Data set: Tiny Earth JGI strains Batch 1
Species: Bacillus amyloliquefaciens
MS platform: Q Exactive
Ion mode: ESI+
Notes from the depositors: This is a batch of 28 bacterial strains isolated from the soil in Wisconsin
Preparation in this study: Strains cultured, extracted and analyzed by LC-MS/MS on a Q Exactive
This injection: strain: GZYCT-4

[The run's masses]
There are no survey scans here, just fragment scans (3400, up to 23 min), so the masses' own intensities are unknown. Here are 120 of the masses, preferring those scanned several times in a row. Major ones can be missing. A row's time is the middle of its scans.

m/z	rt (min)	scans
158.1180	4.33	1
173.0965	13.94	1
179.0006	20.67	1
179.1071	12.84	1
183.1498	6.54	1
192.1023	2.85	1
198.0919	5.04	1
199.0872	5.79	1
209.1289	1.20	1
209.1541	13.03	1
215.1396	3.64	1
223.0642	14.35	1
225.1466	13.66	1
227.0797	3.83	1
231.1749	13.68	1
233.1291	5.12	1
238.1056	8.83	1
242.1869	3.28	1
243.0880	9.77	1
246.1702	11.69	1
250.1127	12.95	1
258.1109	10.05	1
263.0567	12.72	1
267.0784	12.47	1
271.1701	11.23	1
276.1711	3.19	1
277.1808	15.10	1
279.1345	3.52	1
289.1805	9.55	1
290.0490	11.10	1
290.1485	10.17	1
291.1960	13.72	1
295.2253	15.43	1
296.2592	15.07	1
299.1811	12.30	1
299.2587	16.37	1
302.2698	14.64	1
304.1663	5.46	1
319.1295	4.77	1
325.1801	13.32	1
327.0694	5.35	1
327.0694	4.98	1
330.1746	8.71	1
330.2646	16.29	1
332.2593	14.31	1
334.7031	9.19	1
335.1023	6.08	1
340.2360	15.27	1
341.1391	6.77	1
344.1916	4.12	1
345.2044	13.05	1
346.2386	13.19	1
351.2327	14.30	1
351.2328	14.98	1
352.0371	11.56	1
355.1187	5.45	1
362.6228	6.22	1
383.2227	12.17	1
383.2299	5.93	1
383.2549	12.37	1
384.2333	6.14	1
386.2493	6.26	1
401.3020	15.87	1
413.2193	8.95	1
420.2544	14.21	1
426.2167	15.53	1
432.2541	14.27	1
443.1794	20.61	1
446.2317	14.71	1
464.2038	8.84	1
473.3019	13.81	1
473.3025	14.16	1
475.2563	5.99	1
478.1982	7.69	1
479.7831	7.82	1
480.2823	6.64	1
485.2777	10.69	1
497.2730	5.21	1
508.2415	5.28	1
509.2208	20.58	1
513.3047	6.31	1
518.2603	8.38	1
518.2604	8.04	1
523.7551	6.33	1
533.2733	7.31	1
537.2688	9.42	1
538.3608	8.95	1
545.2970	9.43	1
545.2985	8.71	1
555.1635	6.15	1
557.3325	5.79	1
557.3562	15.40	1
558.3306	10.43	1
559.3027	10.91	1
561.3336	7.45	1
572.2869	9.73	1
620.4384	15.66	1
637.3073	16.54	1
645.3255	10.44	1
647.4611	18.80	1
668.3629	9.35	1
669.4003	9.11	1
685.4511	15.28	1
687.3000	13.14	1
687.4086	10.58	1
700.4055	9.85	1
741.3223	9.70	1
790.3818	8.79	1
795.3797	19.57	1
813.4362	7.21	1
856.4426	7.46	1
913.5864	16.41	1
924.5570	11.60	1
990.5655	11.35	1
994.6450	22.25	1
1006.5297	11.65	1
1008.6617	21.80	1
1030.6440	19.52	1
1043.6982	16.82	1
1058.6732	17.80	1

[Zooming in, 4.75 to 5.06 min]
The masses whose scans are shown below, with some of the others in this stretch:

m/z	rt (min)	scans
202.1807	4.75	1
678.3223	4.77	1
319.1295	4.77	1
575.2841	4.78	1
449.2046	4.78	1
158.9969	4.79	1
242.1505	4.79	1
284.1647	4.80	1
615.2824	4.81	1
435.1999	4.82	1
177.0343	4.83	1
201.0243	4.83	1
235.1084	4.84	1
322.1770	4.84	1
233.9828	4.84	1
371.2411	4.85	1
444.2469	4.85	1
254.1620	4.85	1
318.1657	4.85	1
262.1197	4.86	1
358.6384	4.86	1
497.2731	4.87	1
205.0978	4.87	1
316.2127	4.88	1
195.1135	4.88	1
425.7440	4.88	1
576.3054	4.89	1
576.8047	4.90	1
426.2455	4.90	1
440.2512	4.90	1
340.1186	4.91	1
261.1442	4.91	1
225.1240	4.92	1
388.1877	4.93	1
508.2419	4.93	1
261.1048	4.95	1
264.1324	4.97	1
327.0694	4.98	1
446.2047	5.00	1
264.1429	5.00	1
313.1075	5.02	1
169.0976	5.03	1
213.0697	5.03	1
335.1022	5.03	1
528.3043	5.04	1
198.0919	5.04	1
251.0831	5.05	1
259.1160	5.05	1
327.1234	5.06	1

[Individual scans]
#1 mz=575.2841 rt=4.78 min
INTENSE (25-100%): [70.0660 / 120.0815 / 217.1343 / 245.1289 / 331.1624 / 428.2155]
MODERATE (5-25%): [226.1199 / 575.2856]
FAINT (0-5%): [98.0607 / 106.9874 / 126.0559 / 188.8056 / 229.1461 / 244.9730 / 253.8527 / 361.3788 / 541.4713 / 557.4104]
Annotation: [M+H]+ of C27H38N6O8; probably NC(=O)CCC(NC(=O)C1CCCN1C(=O)C1CCCN1C(=O)C(N)Cc1ccccc1)C(=O)NC(CO)C(=O)O or a near isomer. Class: Polypeptides.
Fragment ions:
575.2856: precursor
428.2155: C18H30N5O7+
331.1624: C13H23N4O6+
245.1289: C14H17N2O2+
226.1199: C10H16N3O3+
217.1343: C13H17N2O+
126.0559: C6H8NO2+
120.0815: C8H10N+
98.0607: C5H8NO+
70.0660: C4H8N+

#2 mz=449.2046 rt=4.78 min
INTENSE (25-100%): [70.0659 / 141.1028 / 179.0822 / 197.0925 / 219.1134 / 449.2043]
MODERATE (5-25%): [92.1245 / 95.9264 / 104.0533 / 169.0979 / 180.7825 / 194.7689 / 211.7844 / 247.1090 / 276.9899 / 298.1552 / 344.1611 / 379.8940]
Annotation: Small ions: 169.0979 C8H13N2O2+, 141.1028 C7H13N2O+. No confident formula. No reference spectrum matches.

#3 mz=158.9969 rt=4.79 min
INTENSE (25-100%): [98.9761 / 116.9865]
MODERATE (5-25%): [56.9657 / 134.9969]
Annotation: Likely inorganic or metal-containing ion.

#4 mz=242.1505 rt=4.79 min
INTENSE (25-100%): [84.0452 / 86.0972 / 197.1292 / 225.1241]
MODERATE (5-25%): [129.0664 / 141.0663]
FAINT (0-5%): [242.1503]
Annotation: [M+H]+ of C11H19N3O3; a weak lead is CC(C)CC1NC(=O)C(CCC(N)=O)NC1=O or something close to it.
Fragment ions:
242.1503: precursor
225.1241: C11H17N2O3+ loss of NH3
197.1292: C10H17N2O2+ loss of CH3NO
141.0663: C6H9N2O2+
129.0664: C5H9N2O2+
86.0972: C5H12N+
84.0452: C4H6NO+

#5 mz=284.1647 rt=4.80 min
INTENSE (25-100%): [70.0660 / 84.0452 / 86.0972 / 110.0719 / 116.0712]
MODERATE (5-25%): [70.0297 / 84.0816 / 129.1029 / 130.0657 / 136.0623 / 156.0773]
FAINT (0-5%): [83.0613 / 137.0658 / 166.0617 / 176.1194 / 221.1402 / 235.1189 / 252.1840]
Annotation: Small ions: 136.0623 C5H6N5+, 130.0657 C9H8N+, 110.0719 C5H8N3+, 86.0972 C5H12N+, 84.0816 C5H10N+. Often a marker: 136.0623 (protonated adenine), 110.0719 (histidine immonium), 86.0972 (leucine or isoleucine immonium); isomers are possible. No confident formula. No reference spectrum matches.

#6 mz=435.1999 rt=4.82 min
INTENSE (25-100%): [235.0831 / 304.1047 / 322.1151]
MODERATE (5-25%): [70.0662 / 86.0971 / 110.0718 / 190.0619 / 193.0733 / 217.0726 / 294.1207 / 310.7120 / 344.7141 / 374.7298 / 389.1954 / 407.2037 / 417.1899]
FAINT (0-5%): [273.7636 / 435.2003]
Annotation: Losses from the precursor: H2O to 417.1899, CH2O2 to 389.1954. Candidate ion formulas, none certain: C19H27N6O6+, score 0.66. The first would be C19H26N6O6 as [M+H]+. Under C19H27N6O6+: peaks explained: 417.1899 C19H25N6O5+, 389.1954 C18H25N6O4+, 322.1151 C13H16N5O5+, 304.1047 C13H14N5O4+, 294.1207 C12H16N5O4+, 235.0831 C10H11N4O3+, 217.0726 C10H9N4O2+, 193.0733 C8H9N4O2+, 190.0619 C9H8N3O2+, 110.0718 C5H8N3+, 86.0971 C5H12N+, 70.0662 C4H8N+. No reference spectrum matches.

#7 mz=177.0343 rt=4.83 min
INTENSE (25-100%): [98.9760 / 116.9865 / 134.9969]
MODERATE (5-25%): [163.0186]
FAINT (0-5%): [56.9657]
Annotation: Likely calcium adduct ion: CaC7H9N2O+.

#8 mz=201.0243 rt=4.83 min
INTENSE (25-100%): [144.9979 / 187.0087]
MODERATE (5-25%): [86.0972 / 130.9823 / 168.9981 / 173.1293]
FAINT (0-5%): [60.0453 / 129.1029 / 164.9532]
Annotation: Losses from the precursor: CH4O to 168.9981. No confident formula. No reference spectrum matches.

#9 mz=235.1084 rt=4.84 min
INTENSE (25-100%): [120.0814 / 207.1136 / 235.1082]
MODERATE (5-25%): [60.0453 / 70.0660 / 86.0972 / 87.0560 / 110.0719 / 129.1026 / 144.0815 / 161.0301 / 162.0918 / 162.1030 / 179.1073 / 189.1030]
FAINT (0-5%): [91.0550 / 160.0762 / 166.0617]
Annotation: [M+H]+ of C12H14N2O3; a weak lead is CYCLO(-PHE-SER), O=C1NC(Cc2ccccc2)C(=O)NC1CO or something close to it. Class: Carboxylic acids and derivatives.
Fragment ions:
235.1082: precursor
207.1136: C11H15N2O2+ loss of CO
189.1030: C11H13N2O+ loss of CH2O2
179.1073: C11H15O2+ loss of CN2O
162.0918: C10H12NO+ loss of C2H3NO2
144.0815: C10H10N+ loss of C2H5NO3
120.0814: C8H10N+
91.0550: C7H7+
87.0560: C3H7N2O+
70.0660: C4H8N+
60.0453: C2H6NO+

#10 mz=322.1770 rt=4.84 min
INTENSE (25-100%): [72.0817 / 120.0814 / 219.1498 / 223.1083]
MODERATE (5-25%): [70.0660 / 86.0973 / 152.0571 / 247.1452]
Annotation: [M+H]+ of C16H23N3O4; probably Val-Phe-Gly, CC(C)C(N)C(=O)NC(Cc1ccccc1)C(=O)NCC(=O)O or a near isomer. Class: Polypeptides.
Fragment ions:
247.1452: C14H19N2O2+ loss of C2H5NO2
223.1083: C11H15N2O3+ loss of C5H9NO
219.1498: C13H19N2O+
120.0814: C8H10N+
86.0973: C5H12N+
72.0817: C4H10N+
70.0660: C4H8N+

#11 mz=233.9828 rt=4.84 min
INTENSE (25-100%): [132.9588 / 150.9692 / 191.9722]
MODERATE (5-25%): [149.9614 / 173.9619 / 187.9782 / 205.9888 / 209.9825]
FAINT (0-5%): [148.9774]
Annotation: Likely inorganic or metal-containing ion.

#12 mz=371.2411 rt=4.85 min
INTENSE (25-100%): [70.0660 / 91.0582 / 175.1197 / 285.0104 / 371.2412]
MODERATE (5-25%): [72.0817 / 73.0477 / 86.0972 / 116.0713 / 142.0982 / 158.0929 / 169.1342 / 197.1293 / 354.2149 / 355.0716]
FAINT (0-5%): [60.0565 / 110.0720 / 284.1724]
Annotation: Likely metal adduct ion.

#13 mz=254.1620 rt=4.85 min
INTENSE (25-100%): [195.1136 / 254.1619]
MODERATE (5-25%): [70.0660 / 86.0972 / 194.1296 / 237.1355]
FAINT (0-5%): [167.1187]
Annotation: [M+H]+ of C11H19N5O2; a weak lead is Verpacamide A, NC(N)=NCCCC1NC(=O)C2CCCN2C1=O or something close to it.
Fragment ions:
254.1619: precursor
237.1355: C11H17N4O2+ loss of NH3
195.1136: C10H15N2O2+ loss of CH5N3
194.1296: C10H16N3O+ loss of CH4N2O
86.0972: C5H12N+
70.0660: C4H8N+

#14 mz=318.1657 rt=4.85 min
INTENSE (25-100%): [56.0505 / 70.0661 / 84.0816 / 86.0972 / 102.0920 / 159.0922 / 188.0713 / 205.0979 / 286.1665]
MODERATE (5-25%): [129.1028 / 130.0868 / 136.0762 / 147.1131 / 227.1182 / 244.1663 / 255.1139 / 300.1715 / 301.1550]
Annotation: Losses from the precursor: C2H2O3 to 244.1663. Small ions: 159.0922 C10H11N2+, 147.1131 C6H15N2O2+, 136.0762 C8H10NO+, 130.0868 C6H12NO2+, 129.1028 C6H13N2O+, 102.0920 C5H12NO+, 86.0972 C5H12N+, 84.0816 C5H10N+. Often a marker: 159.0922 (tryptophan immonium), 86.0972 (leucine or isoleucine immonium), 84.0816 (lysine or pipecolate immonium); isomers are possible. No confident formula. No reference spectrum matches.

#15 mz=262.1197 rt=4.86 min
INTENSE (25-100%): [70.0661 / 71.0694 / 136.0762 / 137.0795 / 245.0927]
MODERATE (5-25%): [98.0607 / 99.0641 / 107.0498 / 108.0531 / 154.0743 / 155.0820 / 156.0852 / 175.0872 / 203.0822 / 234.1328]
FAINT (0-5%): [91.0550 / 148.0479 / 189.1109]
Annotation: Losses from the precursor: NH3 to 245.0927. Small ions: 155.0820 C7H11N2O2+, 136.0762 C8H10NO+, 107.0498 C7H7O+, 98.0607 C5H8NO+. Often a marker: 136.0762 (tyrosine immonium); isomers are possible. No confident formula. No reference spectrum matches.

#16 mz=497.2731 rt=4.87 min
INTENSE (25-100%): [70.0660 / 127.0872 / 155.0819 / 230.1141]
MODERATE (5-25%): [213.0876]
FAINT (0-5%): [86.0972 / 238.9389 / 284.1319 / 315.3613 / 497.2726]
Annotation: [M+H]+ of C22H36N6O7; a weak lead is CCC(C)C(NC(=O)C1CCCN1C(=O)CN)C(=O)N1CCCC1C(=O)NC(CC(N)=O)C(=O)O or something close to it. Class: Polypeptides.
Fragment ions:
497.2726: precursor
230.1141: C9H16N3O4+
213.0876: C9H13N2O4+
155.0819: C7H11N2O2+
127.0872: C6H11N2O+
86.0972: C5H12N+
70.0660: C4H8N+
Ranked candidates for C22H36N6O7 [M+H]+:
20% CCC(C)C(NC(=O)C1CCCN1C(=O)CN)C(=O)N1CCCC1C(=O)NC(CC(N)=O)C(=O)O
6% CC(C)CC(NC(=O)C1CCCN1C(=O)CN)C(=O)N1CCCC1C(=O)NC(CC(N)=O)C(=O)O (in silico)
74% something else

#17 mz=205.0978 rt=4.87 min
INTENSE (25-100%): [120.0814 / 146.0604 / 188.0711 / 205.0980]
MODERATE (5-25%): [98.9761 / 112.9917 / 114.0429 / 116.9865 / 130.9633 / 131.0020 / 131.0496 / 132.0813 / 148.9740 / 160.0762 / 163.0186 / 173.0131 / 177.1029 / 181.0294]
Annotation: Ion formula C11H13N2O2+; adduct and structure open.
Fragment ions:
205.0980: precursor
188.0711: C11H10NO2+ loss of NH3
177.1029: C10H13N2O+ loss of CO
160.0762: C10H10NO+ loss of CH3NO
146.0604: C9H8NO+ loss of C2H5NO
132.0813: C9H10N+ loss of C2H3NO2
131.0496: C9H7O+ loss of C2H6N2O
120.0814: C8H10N+ loss of C3H3NO2
Ranked candidates for C11H12N2O2 [M+H]+:
25% O=C1CNC(=O)C(Cc2ccccc2)N1
75% something else

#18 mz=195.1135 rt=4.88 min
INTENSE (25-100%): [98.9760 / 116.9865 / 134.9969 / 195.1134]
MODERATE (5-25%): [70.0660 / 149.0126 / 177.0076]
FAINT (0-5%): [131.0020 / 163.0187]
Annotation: Ion formula probably C10H15N2O2+. Much of the strong signal is not assigned to this ion.

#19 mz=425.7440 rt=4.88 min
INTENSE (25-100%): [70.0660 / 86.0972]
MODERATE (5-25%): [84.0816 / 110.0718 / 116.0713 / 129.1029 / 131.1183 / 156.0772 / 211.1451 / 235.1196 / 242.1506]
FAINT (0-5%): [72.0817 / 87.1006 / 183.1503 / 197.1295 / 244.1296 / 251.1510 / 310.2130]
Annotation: Small ions: 156.0772 C6H10N3O2+, 131.1183 C6H15N2O+, 129.1029 C6H13N2O+, 116.0713 C5H10NO2+, 110.0718 C5H8N3+, 86.0972 C5H12N+, 84.0816 C5H10N+. Often a marker: 110.0718 (histidine immonium), 86.0972 (leucine or isoleucine immonium); isomers are possible. No confident formula. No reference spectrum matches.

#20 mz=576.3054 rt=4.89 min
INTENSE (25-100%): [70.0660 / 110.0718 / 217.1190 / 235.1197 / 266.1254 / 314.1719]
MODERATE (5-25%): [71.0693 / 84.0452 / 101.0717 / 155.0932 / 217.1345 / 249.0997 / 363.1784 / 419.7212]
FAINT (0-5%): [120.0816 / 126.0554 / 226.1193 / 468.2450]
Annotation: Ion C28H42N5O8+, likely [M+H]+ of C28H41N5O8; structure open.
Fragment ions:
363.1784: C15H27N2O8+
314.1719: C14H24N3O5+
249.0997: C11H13N4O3+
235.1197: C11H15N4O2+
226.1193: C10H16N3O3+
217.1345: C13H17N2O+
217.1190: C9H17N2O4+
155.0932: C6H11N4O+
126.0554: C6H8NO2+
110.0718: C5H8N3+
101.0717: C4H9N2O+
84.0452: C4H6NO+
70.0660: C4H8N+

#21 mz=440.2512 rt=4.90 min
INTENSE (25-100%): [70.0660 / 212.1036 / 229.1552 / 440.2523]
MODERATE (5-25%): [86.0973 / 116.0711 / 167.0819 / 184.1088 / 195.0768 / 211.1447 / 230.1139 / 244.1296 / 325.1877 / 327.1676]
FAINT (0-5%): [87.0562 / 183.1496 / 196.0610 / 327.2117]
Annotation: Ion C20H34N5O6+, likely [M+H]+ of C20H33N5O6; structure open.
Fragment ions:
440.2523: precursor
327.1676: C14H23N4O5+
325.1877: C15H25N4O4+
244.1296: C10H18N3O4+
230.1139: C9H16N3O4+
229.1552: C11H21N2O3+
212.1036: C9H14N3O3+
211.1447: C11H19N2O2+
196.0610: C9H10NO4+
195.0768: C9H11N2O3+
184.1088: C8H14N3O2+
183.1496: C10H19N2O+
167.0819: C8H11N2O2+
116.0711: C5H10NO2+
86.0973: C5H12N+
70.0660: C4H8N+

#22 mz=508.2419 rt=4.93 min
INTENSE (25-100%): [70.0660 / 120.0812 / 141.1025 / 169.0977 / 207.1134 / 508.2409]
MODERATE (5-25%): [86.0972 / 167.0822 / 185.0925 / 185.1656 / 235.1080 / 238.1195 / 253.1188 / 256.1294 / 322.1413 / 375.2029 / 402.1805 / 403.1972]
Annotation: Ion C23H34N5O8+, likely [M+H]+ of C23H33N5O8; structure open.
Fragment ions:
508.2409: precursor
403.1972: C17H29N3O8+•
375.2029: C18H31O8+
322.1413: C15H20N3O5+
256.1294: C11H18N3O4+
253.1188: C12H17N2O4+
238.1195: C11H16N3O3+
235.1080: C12H15N2O3+
207.1134: C11H15N2O2+
185.1656: C10H21N2O+
185.0925: C8H13N2O3+
169.0977: C8H13N2O2+
167.0822: C8H11N2O2+
141.1025: C7H13N2O+
120.0812: C8H10N+
86.0972: C5H12N+
70.0660: C4H8N+
Ranked candidates for C23H33N5O8 [M+H]+:
20% CC(N)C(=O)N1CCCC1C(=O)NC(CO)C(=O)NC(Cc1ccccc1)C(=O)NC(CO)C(=O)O (in silico)
80% something else

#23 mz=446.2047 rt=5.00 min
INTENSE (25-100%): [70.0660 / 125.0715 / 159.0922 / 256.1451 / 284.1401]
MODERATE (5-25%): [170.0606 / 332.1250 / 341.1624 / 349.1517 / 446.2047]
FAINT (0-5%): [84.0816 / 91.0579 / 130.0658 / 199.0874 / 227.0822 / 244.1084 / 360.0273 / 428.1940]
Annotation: Ion C21H28N5O6+, likely [M+H]+ of C21H27N5O6; structure open. Class: Polypeptides.
Fragment ions:
446.2047: precursor
349.1517: C16H21N4O5+ loss of C5H7NO
341.1624: C18H21N4O3+
332.1250: C16H18N3O5+
284.1401: C16H18N3O2+
256.1451: C15H18N3O+
227.0822: C13H11N2O2+
170.0606: C11H8NO+
159.0922: C10H11N2+
130.0658: C9H8N+
125.0715: C6H9N2O+
70.0660: C4H8N+
Ranked candidates for C21H27N5O6 [M+H]+:
20% O=C(CNC(=O)C(Cc1c[nH]c2ccccc12)NC(=O)C1CCCN1)NC(CO)C(=O)O (in silico)
80% something else

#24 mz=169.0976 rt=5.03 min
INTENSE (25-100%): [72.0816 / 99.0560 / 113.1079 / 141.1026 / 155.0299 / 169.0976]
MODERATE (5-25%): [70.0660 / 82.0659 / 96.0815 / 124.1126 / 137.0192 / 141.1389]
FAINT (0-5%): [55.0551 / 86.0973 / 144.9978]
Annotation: Ion formula C8H13N2O2+; adduct and structure open.
Fragment ions:
169.0976: precursor
141.1026: C7H13N2O+ loss of CO
113.1079: C6H13N2+ loss of C2O2
99.0560: C4H7N2O+ loss of C4H6O
96.0815: C6H10N+ loss of C2H3NO2
82.0659: C5H8N+ loss of C3H5NO2
72.0816: C4H10N+ loss of C4H3NO2
70.0660: C4H8N+ loss of C4H5NO2
Ranked candidates for C8H12N2O2 [M+H]+:
35% Cyclo-(dehydroAla-l-Val), C=C1NC(=O)C(C(C)C)NC1=O
5% 3-(2-methylpropylidene)piperazine-2,5-dione, CC(C)C=C1NC(=O)CNC1=O
3% Cyclo(-Ala-Pro), CC1N=C(O)C2CCCN2C1=O
57% something else

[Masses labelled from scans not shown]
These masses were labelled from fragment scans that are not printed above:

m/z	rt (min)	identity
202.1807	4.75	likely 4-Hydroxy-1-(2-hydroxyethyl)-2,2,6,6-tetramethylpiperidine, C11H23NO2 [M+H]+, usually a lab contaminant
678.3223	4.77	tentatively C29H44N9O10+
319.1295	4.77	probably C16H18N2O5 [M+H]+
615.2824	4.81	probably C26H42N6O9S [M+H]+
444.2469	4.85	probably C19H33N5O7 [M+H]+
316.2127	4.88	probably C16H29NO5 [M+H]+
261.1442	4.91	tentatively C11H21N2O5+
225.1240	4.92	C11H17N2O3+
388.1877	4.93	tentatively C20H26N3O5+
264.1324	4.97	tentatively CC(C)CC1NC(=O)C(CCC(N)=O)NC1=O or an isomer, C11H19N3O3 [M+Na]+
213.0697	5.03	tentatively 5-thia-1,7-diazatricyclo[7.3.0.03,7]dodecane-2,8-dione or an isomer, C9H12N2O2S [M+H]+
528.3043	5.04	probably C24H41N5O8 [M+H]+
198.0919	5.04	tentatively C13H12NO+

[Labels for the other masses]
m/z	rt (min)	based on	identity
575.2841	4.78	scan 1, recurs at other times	likely NC(=O)CCC(NC(=O)C1CCCN1C(=O)C1CCCN1C(=O)C(N)Cc1ccccc1)C(=O)NC(CO)C(=O)O or an isomer, C27H38N6O8 [M+H]+ (perhaps background, or a peak's tail)
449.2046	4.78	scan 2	unlabelled
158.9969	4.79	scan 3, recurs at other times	probably an inorganic or metal-containing ion (perhaps background, or a peak's tail)
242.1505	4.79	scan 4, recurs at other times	tentatively CC(C)CC1NC(=O)C(CCC(N)=O)NC1=O or an isomer, C11H19N3O3 [M+H]+ (perhaps background, or a peak's tail)
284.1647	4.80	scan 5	unlabelled
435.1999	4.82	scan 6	unlabelled
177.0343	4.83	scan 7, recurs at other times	probably a calcium adduct ion (perhaps background, or a peak's tail)
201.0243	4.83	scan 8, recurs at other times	unlabelled (perhaps background, or a peak's tail)
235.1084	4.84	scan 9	tentatively CYCLO(-PHE-SER) or an isomer, C12H14N2O3 [M+H]+
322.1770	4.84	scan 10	likely Val-Phe-Gly or an isomer, C16H23N3O4 [M+H]+
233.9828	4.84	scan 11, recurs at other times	probably an inorganic or metal-containing ion (perhaps background, or a peak's tail)
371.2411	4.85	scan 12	probably a metal adduct ion
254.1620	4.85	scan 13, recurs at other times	tentatively Verpacamide A or an isomer, C11H19N5O2 [M+H]+ (perhaps background, or a peak's tail)
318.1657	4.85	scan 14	unlabelled
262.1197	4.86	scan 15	unlabelled
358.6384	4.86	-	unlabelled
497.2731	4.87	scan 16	tentatively CCC(C)C(NC(=O)C1CCCN1C(=O)CN)C(=O)N1CCCC1C(=O)NC(CC(N)=O)C(=O)O or an isomer, C22H36N6O7 [M+H]+
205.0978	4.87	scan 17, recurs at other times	C11H13N2O2+ (perhaps background, or a peak's tail)
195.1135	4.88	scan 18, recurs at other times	tentatively C10H15N2O2+ (the spectrum may be mixed) (perhaps background, or a peak's tail)
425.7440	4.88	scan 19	unlabelled
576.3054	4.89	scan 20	probably C28H41N5O8 [M+H]+
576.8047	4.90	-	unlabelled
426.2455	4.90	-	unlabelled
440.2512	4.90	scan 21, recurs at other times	probably C20H33N5O6 [M+H]+ (perhaps background, or a peak's tail)
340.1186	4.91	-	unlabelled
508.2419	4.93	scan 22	probably C23H33N5O8 [M+H]+
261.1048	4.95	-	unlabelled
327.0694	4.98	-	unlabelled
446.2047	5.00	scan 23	probably C21H27N5O6 [M+H]+
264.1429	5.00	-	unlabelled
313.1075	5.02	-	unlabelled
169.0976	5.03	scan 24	C8H13N2O2+
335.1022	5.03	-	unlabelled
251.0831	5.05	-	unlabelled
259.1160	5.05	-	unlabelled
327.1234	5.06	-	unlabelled